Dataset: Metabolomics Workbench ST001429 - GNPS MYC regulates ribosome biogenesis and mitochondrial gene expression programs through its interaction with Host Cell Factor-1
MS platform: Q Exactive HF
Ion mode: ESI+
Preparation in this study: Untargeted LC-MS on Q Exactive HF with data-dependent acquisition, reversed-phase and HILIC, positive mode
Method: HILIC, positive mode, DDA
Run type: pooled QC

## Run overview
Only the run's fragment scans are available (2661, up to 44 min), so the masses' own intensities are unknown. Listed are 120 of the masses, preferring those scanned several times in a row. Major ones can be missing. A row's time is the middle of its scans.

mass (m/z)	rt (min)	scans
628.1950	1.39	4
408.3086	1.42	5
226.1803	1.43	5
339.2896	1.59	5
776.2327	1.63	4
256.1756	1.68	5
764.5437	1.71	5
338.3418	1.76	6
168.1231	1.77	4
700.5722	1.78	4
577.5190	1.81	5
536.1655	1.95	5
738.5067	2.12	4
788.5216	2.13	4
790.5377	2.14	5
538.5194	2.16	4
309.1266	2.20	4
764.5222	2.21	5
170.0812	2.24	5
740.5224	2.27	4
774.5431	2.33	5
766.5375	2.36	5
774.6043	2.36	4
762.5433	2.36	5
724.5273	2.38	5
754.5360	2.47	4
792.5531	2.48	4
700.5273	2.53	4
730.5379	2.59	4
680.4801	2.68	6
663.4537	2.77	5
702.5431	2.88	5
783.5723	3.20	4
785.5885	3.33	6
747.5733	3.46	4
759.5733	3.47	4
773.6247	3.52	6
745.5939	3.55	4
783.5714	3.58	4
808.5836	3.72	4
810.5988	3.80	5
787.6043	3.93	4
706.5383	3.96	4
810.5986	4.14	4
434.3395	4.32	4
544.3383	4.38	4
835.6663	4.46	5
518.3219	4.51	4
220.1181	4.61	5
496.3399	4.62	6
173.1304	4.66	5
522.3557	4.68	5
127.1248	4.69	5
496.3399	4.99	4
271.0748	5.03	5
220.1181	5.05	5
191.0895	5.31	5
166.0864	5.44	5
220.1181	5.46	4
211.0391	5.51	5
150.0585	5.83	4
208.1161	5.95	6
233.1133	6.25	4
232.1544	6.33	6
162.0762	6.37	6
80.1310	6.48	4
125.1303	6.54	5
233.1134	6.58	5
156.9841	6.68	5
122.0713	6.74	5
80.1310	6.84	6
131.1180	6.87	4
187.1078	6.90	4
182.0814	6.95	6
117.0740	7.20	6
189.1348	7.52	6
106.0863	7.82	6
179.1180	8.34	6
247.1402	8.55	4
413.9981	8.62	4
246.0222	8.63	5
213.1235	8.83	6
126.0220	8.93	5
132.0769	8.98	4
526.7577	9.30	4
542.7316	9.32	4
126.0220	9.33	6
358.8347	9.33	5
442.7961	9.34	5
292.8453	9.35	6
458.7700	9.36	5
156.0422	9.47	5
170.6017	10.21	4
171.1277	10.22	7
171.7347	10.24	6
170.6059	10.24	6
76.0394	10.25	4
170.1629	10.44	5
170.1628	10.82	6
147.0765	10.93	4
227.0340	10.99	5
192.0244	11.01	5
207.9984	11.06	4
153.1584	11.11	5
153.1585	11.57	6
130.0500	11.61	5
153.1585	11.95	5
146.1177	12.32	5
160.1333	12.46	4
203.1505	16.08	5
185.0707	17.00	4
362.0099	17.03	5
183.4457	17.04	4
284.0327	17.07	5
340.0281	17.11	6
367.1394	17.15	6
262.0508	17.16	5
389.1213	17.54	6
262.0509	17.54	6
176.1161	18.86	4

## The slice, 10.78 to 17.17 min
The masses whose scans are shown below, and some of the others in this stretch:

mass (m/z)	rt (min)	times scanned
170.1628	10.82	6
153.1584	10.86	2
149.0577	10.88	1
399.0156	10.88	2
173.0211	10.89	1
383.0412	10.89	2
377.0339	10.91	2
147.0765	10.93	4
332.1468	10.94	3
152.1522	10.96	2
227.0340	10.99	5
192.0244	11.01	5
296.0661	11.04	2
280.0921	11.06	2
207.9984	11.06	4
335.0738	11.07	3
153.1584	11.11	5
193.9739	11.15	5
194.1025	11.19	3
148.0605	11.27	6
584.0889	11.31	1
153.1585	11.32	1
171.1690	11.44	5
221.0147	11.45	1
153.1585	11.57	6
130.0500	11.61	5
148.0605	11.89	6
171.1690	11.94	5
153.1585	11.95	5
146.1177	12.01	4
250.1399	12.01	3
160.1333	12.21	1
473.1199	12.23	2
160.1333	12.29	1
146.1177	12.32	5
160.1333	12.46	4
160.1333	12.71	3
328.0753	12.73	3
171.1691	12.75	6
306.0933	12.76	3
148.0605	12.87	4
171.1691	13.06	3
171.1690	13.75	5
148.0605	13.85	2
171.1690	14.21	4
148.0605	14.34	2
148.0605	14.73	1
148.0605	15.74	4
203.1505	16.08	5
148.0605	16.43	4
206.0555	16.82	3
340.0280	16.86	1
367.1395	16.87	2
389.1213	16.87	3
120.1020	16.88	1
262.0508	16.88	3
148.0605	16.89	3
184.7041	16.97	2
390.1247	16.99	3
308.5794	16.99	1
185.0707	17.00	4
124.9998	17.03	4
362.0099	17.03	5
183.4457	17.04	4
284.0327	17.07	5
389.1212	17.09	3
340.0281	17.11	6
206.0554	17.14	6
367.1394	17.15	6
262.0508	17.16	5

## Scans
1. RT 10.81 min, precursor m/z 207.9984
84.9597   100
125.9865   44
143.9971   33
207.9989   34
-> Reads as inorganic or metal-containing ion. Estimated probability 0.80.

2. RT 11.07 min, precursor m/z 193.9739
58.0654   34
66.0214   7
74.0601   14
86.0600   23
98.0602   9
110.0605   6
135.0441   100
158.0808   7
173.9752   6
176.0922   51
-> Not annotated.

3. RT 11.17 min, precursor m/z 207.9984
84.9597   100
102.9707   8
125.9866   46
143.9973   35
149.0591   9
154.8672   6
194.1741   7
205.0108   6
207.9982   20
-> Reads as inorganic or metal-containing ion. Estimated probability 0.80.

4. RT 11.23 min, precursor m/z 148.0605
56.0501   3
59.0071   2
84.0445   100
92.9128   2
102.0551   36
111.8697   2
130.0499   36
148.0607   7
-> Likely glutamic acid, NC(CCC(=O)O)C(=O)O (C5H9NO4, [M+H]+). Estimated probability 0.76.
Chance of each structure for C5H9NO4 [M+H]+: glutamic acid, NC(CCC(=O)O)C(=O)O (0.76); something else (0.24)
Peak assignments: m/z 148.0607 C5H10NO4+ (precursor); m/z 130.0499 C5H8NO3+ (H2O lost); m/z 102.0551 C4H8NO2+ (CH2O2 lost); m/z 84.0445 C4H6NO+ (CH2O2 + H2O lost)

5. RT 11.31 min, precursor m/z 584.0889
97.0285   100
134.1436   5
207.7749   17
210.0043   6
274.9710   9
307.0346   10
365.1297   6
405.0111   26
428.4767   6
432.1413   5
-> [M+NH4]+ of C15H24N2O17P2; a weak lead is Uridine diphosphate glucose, O=c1nc(O)ccn1C1OC(COP(=O)(O)OP(=O)(O)OC2OC(CO)C(O)C(O)C2O)C(O)C1O or something close to it. Estimated probability 0.57. Class: Pyrimidine nucleotides.
Peak assignments: m/z 405.0111 C12H13N3O9P2+•; m/z 365.1297 C11H25O13+; m/z 307.0346 C7H17O9P2+; m/z 97.0285 C5H5O2+

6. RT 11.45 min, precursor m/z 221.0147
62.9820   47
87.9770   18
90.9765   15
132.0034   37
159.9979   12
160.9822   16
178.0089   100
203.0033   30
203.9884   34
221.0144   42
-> Precursor loses NH3 to 203.9884, H2O to 203.0033, HNCO to 178.0089.

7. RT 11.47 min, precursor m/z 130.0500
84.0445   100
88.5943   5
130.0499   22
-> Ion formula C5H8NO3+; adduct and structure open. This scan alone may not settle the call. Estimated probability 0.98.
Peak assignments: m/z 130.0499 C5H8NO3+ (precursor); m/z 84.0445 C4H6NO+ (CH2O2 lost)

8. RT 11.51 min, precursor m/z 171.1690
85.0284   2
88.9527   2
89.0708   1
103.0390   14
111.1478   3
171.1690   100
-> Precursor loses C2H4O2 to 111.1478.

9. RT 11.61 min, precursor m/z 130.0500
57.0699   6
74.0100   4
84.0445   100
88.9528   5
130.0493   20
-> Ion formula C5H8NO3+; adduct and structure open. Estimated probability 1.00.
Peak assignments: m/z 130.0493 C5H8NO3+ (precursor); m/z 84.0445 C4H6NO+ (CH2O2 lost)

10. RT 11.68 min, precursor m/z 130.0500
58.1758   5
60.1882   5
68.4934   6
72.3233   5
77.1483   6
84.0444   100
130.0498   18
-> Likely formula C5H7NO3 ([M+H]+, ion C5H8NO3+). This scan alone may not settle the call. Estimated probability 0.80.
Chance of each structure for C5H7NO3 [M+H]+: Pyroglutamic acid, O=C1CCC(C(=O)O)N1 (0.25); something else (0.75)
Peak assignments: m/z 130.0498 C5H8NO3+ (precursor); m/z 84.0444 C4H6NO+ (CH2O2 lost)

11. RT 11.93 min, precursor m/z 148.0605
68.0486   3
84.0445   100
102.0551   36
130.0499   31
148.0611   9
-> Likely glutamic acid, NC(CCC(=O)O)C(=O)O (C5H9NO4, [M+H]+). Estimated probability 0.76.
Chance of each structure for C5H9NO4 [M+H]+: glutamic acid, NC(CCC(=O)O)C(=O)O (0.76); something else (0.24)
Peak assignments: m/z 148.0611 C5H10NO4+ (precursor); m/z 130.0499 C5H8NO3+ (H2O lost); m/z 102.0551 C4H8NO2+ (CH2O2 lost); m/z 84.0445 C4H6NO+ (CH2O2 + H2O lost)

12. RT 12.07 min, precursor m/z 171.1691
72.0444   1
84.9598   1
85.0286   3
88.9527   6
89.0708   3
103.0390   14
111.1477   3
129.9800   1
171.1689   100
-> Precursor loses C2H4O2 to 111.1477.

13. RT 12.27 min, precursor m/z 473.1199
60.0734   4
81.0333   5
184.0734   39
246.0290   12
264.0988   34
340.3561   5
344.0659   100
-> Likely formula C14H26N4O10P2 ([M+H]+, ion C14H27N4O10P2+). Estimated probability 0.73. Class: Organooxygen compounds. This scan alone may not settle the call.
Chance of each structure for C14H26N4O10P2 [M+H]+: C[N+](C)(C)CCOP(=O)(O)OP(=O)([O-])OCC1OC(n2ccc(N)nc2=O)CC1O (0.25); something else (0.75)
Peak assignments: m/z 344.0659 C10H20NO8P2+; m/z 184.0734 C5H15NO4P+; m/z 81.0333 C5H5O+

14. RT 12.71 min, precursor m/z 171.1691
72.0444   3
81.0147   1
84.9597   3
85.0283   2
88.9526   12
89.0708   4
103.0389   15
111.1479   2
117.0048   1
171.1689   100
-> Precursor loses C2H4O2 to 111.1479.

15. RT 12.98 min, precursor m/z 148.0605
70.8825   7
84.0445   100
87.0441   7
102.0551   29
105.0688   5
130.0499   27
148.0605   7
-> Likely glutamic acid, NC(CCC(=O)O)C(=O)O (C5H9NO4, [M+H]+). Estimated probability 0.75.
Chance of each structure for C5H9NO4 [M+H]+: glutamic acid, NC(CCC(=O)O)C(=O)O (0.75); something else (0.25)
Peak assignments: m/z 148.0605 C5H10NO4+ (precursor); m/z 130.0499 C5H8NO3+ (H2O lost); m/z 102.0551 C4H8NO2+ (CH2O2 lost); m/z 87.0441 C4H7O2+ (CH3NO2 lost); m/z 84.0445 C4H6NO+ (CH2O2 + H2O lost)

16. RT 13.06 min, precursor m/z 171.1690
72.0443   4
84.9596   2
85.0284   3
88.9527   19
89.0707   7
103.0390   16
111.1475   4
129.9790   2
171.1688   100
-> Precursor loses C2H4O2 to 111.1475.

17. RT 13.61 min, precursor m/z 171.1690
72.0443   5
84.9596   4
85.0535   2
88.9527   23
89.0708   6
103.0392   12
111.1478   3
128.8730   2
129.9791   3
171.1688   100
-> Precursor loses C2H4O2 to 111.1478.

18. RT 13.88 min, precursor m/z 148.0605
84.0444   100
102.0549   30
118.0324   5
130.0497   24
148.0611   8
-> Likely glutamic acid, NC(CCC(=O)O)C(=O)O (C5H9NO4, [M+H]+). Estimated probability 0.76. Class: Carboxylic acids and derivatives.
Chance of each structure for C5H9NO4 [M+H]+: glutamic acid, NC(CCC(=O)O)C(=O)O (0.76); something else (0.24)
Peak assignments: m/z 148.0611 C5H10NO4+ (precursor); m/z 130.0497 C5H8NO3+ (H2O lost); m/z 102.0549 C4H8NO2+ (CH2O2 lost); m/z 84.0444 C4H6NO+ (CH2O2 + H2O lost)

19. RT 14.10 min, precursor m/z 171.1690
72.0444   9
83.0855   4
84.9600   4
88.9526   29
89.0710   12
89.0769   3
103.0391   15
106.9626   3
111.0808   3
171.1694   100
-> Unassigned.

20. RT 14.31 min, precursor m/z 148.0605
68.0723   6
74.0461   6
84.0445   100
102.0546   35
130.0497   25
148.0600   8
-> Likely glutamic acid, NC(CCC(=O)O)C(=O)O (C5H9NO4, [M+H]+). Estimated probability 0.76. Class: Carboxylic acids and derivatives.
Chance of each structure for C5H9NO4 [M+H]+: glutamic acid, NC(CCC(=O)O)C(=O)O (0.76); something else (0.24)
Peak assignments: m/z 148.0600 C5H10NO4+ (precursor); m/z 130.0497 C5H8NO3+ (H2O lost); m/z 102.0546 C4H8NO2+ (CH2O2 lost); m/z 84.0445 C4H6NO+ (CH2O2 + H2O lost)

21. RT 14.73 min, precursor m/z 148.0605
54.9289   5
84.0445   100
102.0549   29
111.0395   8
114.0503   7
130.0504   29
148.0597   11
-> Likely glutamic acid, NC(CCC(=O)O)C(=O)O (C5H9NO4, [M+H]+). Estimated probability 0.75. Class: Carboxylic acids and derivatives.
Chance of each structure for C5H9NO4 [M+H]+: glutamic acid, NC(CCC(=O)O)C(=O)O (0.75); something else (0.25)
Peak assignments: m/z 148.0597 C5H10NO4+ (precursor); m/z 130.0504 C5H8NO3+ (H2O lost); m/z 102.0549 C4H8NO2+ (CH2O2 lost); m/z 84.0445 C4H6NO+ (CH2O2 + H2O lost)

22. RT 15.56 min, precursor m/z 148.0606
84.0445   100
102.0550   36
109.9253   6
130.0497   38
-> [M+H]+ of C5H9NO4; probably glutamic acid, NC(CCC(=O)O)C(=O)O or a near isomer. Estimated probability 0.75. Class: Carboxylic acids and derivatives.
Chance of each structure for C5H9NO4 [M+H]+: glutamic acid, NC(CCC(=O)O)C(=O)O (0.47); something else (0.53)
Peak assignments: m/z 130.0497 C5H8NO3+ (H2O lost); m/z 102.0550 C4H8NO2+ (CH2O2 lost); m/z 84.0445 C4H6NO+ (CH2O2 + H2O lost)

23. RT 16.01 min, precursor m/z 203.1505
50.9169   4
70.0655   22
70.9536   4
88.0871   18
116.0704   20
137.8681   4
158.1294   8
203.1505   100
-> [M+H]+ of C8H18N4O2; best candidate, uncertain: Symmetric dimethylarginine, CN=C(NC)NCCCC(N)C(=O)O. Estimated probability 0.51. Class: Carboxylic acids and derivatives.
Chance of each structure for C8H18N4O2 [M+H]+: Symmetric dimethylarginine, CN=C(NC)NCCCC(N)C(=O)O (0.51); N,N-dimethylarginine, [H]N=C(NCCCC(N)C(=O)O)N(C)C (0.12); something else (0.37)
Peak assignments: m/z 203.1505 C8H19N4O2+ (precursor); m/z 158.1294 C7H16N3O+ (CH3NO lost); m/z 116.0704 C5H10NO2+ (C3H9N3 lost); m/z 88.0871 C3H10N3+; m/z 70.0655 C4H8N+

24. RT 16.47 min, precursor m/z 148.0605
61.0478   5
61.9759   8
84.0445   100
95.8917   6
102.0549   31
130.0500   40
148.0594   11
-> [M+H]+ of C5H9NO4; probably glutamic acid, NC(CCC(=O)O)C(=O)O or a near isomer. Estimated probability 0.74. Class: Carboxylic acids and derivatives.
Chance of each structure for C5H9NO4 [M+H]+: glutamic acid, NC(CCC(=O)O)C(=O)O (0.46); something else (0.54)
Peak assignments: m/z 148.0594 C5H10NO4+ (precursor); m/z 130.0500 C5H8NO3+ (H2O lost); m/z 102.0549 C4H8NO2+ (CH2O2 lost); m/z 84.0445 C4H6NO+ (CH2O2 + H2O lost)

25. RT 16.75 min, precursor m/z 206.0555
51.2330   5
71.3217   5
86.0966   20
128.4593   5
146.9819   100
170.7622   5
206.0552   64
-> [M+Na]+ of C5H14NO4P; best candidate, uncertain: Phosphocholine, C[N+](C)(C)CCOP(=O)([O-])O. Estimated probability 0.57. Class: Organic phosphoric acids and derivatives.
Chance of each structure for C5H14NO4P [M+Na]+: Phosphocholine, C[N+](C)(C)CCOP(=O)([O-])O (0.57); something else (0.43)
Peak assignments: m/z 206.0552 C5H14NNaO4P+ (precursor); m/z 146.9819 C2H5NaO4P+ (C3H9N lost); m/z 86.0966 C5H12N+

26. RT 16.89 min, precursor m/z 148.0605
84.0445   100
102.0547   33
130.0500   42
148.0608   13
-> [M+H]+ of C5H9NO4; probably glutamic acid, NC(CCC(=O)O)C(=O)O or a near isomer. Estimated probability 0.75. Class: Carboxylic acids and derivatives.
Chance of each structure for C5H9NO4 [M+H]+: glutamic acid, NC(CCC(=O)O)C(=O)O (0.47); something else (0.53)
Peak assignments: m/z 148.0608 C5H10NO4+ (precursor); m/z 130.0500 C5H8NO3+ (H2O lost); m/z 102.0547 C4H8NO2+ (CH2O2 lost); m/z 84.0445 C4H6NO+ (CH2O2 + H2O lost)

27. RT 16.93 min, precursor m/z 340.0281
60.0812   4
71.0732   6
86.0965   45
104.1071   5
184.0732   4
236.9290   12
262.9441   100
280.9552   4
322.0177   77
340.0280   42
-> Precursor loses H2O to 322.0177. Small ions: 86.0965 C5H12N+.

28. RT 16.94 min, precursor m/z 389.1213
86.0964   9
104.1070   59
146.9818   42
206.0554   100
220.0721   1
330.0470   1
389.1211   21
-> Likely Phosphocholine, C[N+](C)(C)CCOP(=O)([O-])O (C5H14NO4P, [2M+Na]+). Another ion of the same compound would help confirm this. Estimated probability 0.83.
Peak assignments: m/z 389.1211 C10H28N2NaO8P2+ (precursor); m/z 206.0554 C5H14NNaO4P+; m/z 104.1070 C5H14NO+ choline; m/z 86.0964 C5H12N+

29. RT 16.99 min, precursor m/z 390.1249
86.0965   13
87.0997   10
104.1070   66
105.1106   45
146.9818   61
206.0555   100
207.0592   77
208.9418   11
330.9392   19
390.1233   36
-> Small ions: 104.1070 C5H14NO+, 86.0965 C5H12N+. Often a marker: 104.1070 (choline); isomers are possible.

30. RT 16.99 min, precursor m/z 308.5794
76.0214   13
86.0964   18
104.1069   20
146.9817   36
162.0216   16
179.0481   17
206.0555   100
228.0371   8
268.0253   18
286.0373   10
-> Small ions: 104.1069 C5H14NO+, 86.0964 C5H12N+. Often a marker: 104.1069 (choline), 86.0964 (leucine or isoleucine immonium); isomers are possible.

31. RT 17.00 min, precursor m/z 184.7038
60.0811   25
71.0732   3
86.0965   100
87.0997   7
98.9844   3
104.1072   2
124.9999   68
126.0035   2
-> Unassigned.

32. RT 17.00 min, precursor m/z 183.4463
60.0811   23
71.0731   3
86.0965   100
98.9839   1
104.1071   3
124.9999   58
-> No confident match or formula.

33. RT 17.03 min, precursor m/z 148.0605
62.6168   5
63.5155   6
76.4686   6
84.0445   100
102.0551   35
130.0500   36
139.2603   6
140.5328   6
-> [M+H]+ of C5H9NO4; probably glutamic acid, NC(CCC(=O)O)C(=O)O or a near isomer. Estimated probability 0.75.
Chance of each structure for C5H9NO4 [M+H]+: glutamic acid, NC(CCC(=O)O)C(=O)O (0.47); something else (0.53)
Peak assignments: m/z 130.0500 C5H8NO3+ (H2O lost); m/z 102.0551 C4H8NO2+ (CH2O2 lost); m/z 84.0445 C4H6NO+ (CH2O2 + H2O lost)

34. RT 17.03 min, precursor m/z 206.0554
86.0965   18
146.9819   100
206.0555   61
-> [M+Na]+ of C5H14NO4P; best candidate, uncertain: Phosphocholine, C[N+](C)(C)CCOP(=O)([O-])O. Estimated probability 0.57.
Chance of each structure for C5H14NO4P [M+Na]+: Phosphocholine, C[N+](C)(C)CCOP(=O)([O-])O (0.57); something else (0.43)
Peak assignments: m/z 206.0555 C5H14NNaO4P+ (precursor); m/z 146.9819 C2H5NaO4P+ (C3H9N lost); m/z 86.0965 C5H12N+

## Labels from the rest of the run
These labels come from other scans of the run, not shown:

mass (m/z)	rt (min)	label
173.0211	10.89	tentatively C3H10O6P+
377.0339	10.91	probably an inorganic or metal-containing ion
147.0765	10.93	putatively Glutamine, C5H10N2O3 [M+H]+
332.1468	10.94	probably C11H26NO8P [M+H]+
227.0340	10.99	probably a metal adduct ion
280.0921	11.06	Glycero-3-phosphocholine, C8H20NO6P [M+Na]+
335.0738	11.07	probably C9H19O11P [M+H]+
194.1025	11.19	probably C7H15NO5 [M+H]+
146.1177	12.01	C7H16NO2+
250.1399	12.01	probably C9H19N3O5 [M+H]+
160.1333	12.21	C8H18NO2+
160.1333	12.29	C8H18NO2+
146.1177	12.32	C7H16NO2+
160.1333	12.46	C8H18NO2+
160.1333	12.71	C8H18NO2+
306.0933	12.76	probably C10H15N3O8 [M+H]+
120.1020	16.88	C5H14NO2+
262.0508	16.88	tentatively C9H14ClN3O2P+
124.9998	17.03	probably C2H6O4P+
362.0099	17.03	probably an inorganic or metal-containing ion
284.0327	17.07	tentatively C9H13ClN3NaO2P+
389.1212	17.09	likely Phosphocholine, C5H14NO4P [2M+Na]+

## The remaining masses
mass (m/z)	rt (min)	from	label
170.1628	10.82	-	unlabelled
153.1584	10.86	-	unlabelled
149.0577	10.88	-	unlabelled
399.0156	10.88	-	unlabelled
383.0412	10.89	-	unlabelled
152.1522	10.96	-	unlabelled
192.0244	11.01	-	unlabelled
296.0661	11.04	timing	probably [M+K]+ of the molecule that gives 280.0921 (Glycero-3-phosphocholine)
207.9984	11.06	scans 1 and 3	probably an inorganic or metal-containing ion
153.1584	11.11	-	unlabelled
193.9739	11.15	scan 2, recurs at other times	unlabelled (perhaps background, or a peak's tail)
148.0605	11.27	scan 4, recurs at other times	likely glutamic acid, C5H9NO4 [M+H]+ (perhaps background, or a peak's tail)
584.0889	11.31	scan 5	tentatively Uridine diphosphate glucose or an isomer, C15H24N2O17P2 [M+NH4]+
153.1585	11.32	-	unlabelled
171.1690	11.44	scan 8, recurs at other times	unlabelled (perhaps background, or a peak's tail)
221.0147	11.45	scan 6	unlabelled
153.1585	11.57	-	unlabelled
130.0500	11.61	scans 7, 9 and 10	probably C5H7NO3 [M+H]+
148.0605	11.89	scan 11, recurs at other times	likely glutamic acid, C5H9NO4 [M+H]+ (perhaps background, or a peak's tail)
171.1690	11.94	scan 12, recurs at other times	unlabelled (perhaps background, or a peak's tail)
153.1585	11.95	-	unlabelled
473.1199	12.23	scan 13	probably C14H26N4O10P2 [M+H]+
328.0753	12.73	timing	probably [M+Na]+ of the molecule that gives 306.0933 (C10H15N3O8)
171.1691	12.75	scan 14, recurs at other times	unlabelled (perhaps background, or a peak's tail)
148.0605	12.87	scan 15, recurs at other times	likely glutamic acid, C5H9NO4 [M+H]+ (perhaps background, or a peak's tail)
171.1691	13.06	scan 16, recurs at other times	unlabelled (perhaps background, or a peak's tail)
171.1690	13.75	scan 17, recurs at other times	unlabelled (perhaps background, or a peak's tail)
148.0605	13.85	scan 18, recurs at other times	likely glutamic acid, C5H9NO4 [M+H]+ (perhaps background, or a peak's tail)
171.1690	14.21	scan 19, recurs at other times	unlabelled (perhaps background, or a peak's tail)
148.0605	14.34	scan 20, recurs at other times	likely glutamic acid, C5H9NO4 [M+H]+ (perhaps background, or a peak's tail)
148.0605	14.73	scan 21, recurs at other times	likely glutamic acid, C5H9NO4 [M+H]+ (perhaps background, or a peak's tail)
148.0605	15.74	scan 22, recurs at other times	likely glutamic acid or an isomer, C5H9NO4 [M+H]+ (perhaps background, or a peak's tail)
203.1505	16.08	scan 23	tentatively Symmetric dimethylarginine, C8H18N4O2 [M+H]+
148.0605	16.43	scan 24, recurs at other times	likely glutamic acid or an isomer, C5H9NO4 [M+H]+ (perhaps background, or a peak's tail)
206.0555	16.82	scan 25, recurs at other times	tentatively Phosphocholine, C5H14NO4P [M+Na]+ (perhaps background, or a peak's tail)
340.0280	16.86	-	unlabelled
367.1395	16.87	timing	probably [2M+H]+ of the molecule that gives 389.1213 (likely Phosphocholine)
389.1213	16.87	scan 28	likely Phosphocholine, C5H14NO4P [2M+Na]+
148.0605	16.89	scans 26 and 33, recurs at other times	likely glutamic acid or an isomer, C5H9NO4 [M+H]+ (perhaps background, or a peak's tail)
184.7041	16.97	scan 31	unlabelled
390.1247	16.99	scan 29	unlabelled
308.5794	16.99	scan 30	unlabelled
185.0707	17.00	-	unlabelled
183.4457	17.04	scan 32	unlabelled
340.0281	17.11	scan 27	unlabelled
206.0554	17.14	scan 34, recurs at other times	tentatively Phosphocholine, C5H14NO4P [M+Na]+ (perhaps background, or a peak's tail)
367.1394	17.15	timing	probably [2M+H]+ of the molecule that gives 389.1212 (likely Phosphocholine)
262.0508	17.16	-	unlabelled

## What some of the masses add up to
- At 11.06 min, 2 masses probably come from one molecule, Glycero-3-phosphocholine (C8H20NO6P): 280.0921 [M+Na]+ and 296.0661 [M+K]+.
- At 12.76 min, 2 masses probably come from one molecule, C10H15N3O8: 306.0933 [M+H]+ and 328.0753 [M+Na]+.
- At 16.87 min, 2 masses probably come from one molecule, likely Phosphocholine (C5H14NO4P): 389.1213 [2M+Na]+ and 367.1395 [2M+H]+.
- At 17.09 min, 2 masses probably come from one molecule, likely Phosphocholine (C5H14NO4P): 389.1212 [2M+Na]+ and 367.1394 [2M+H]+.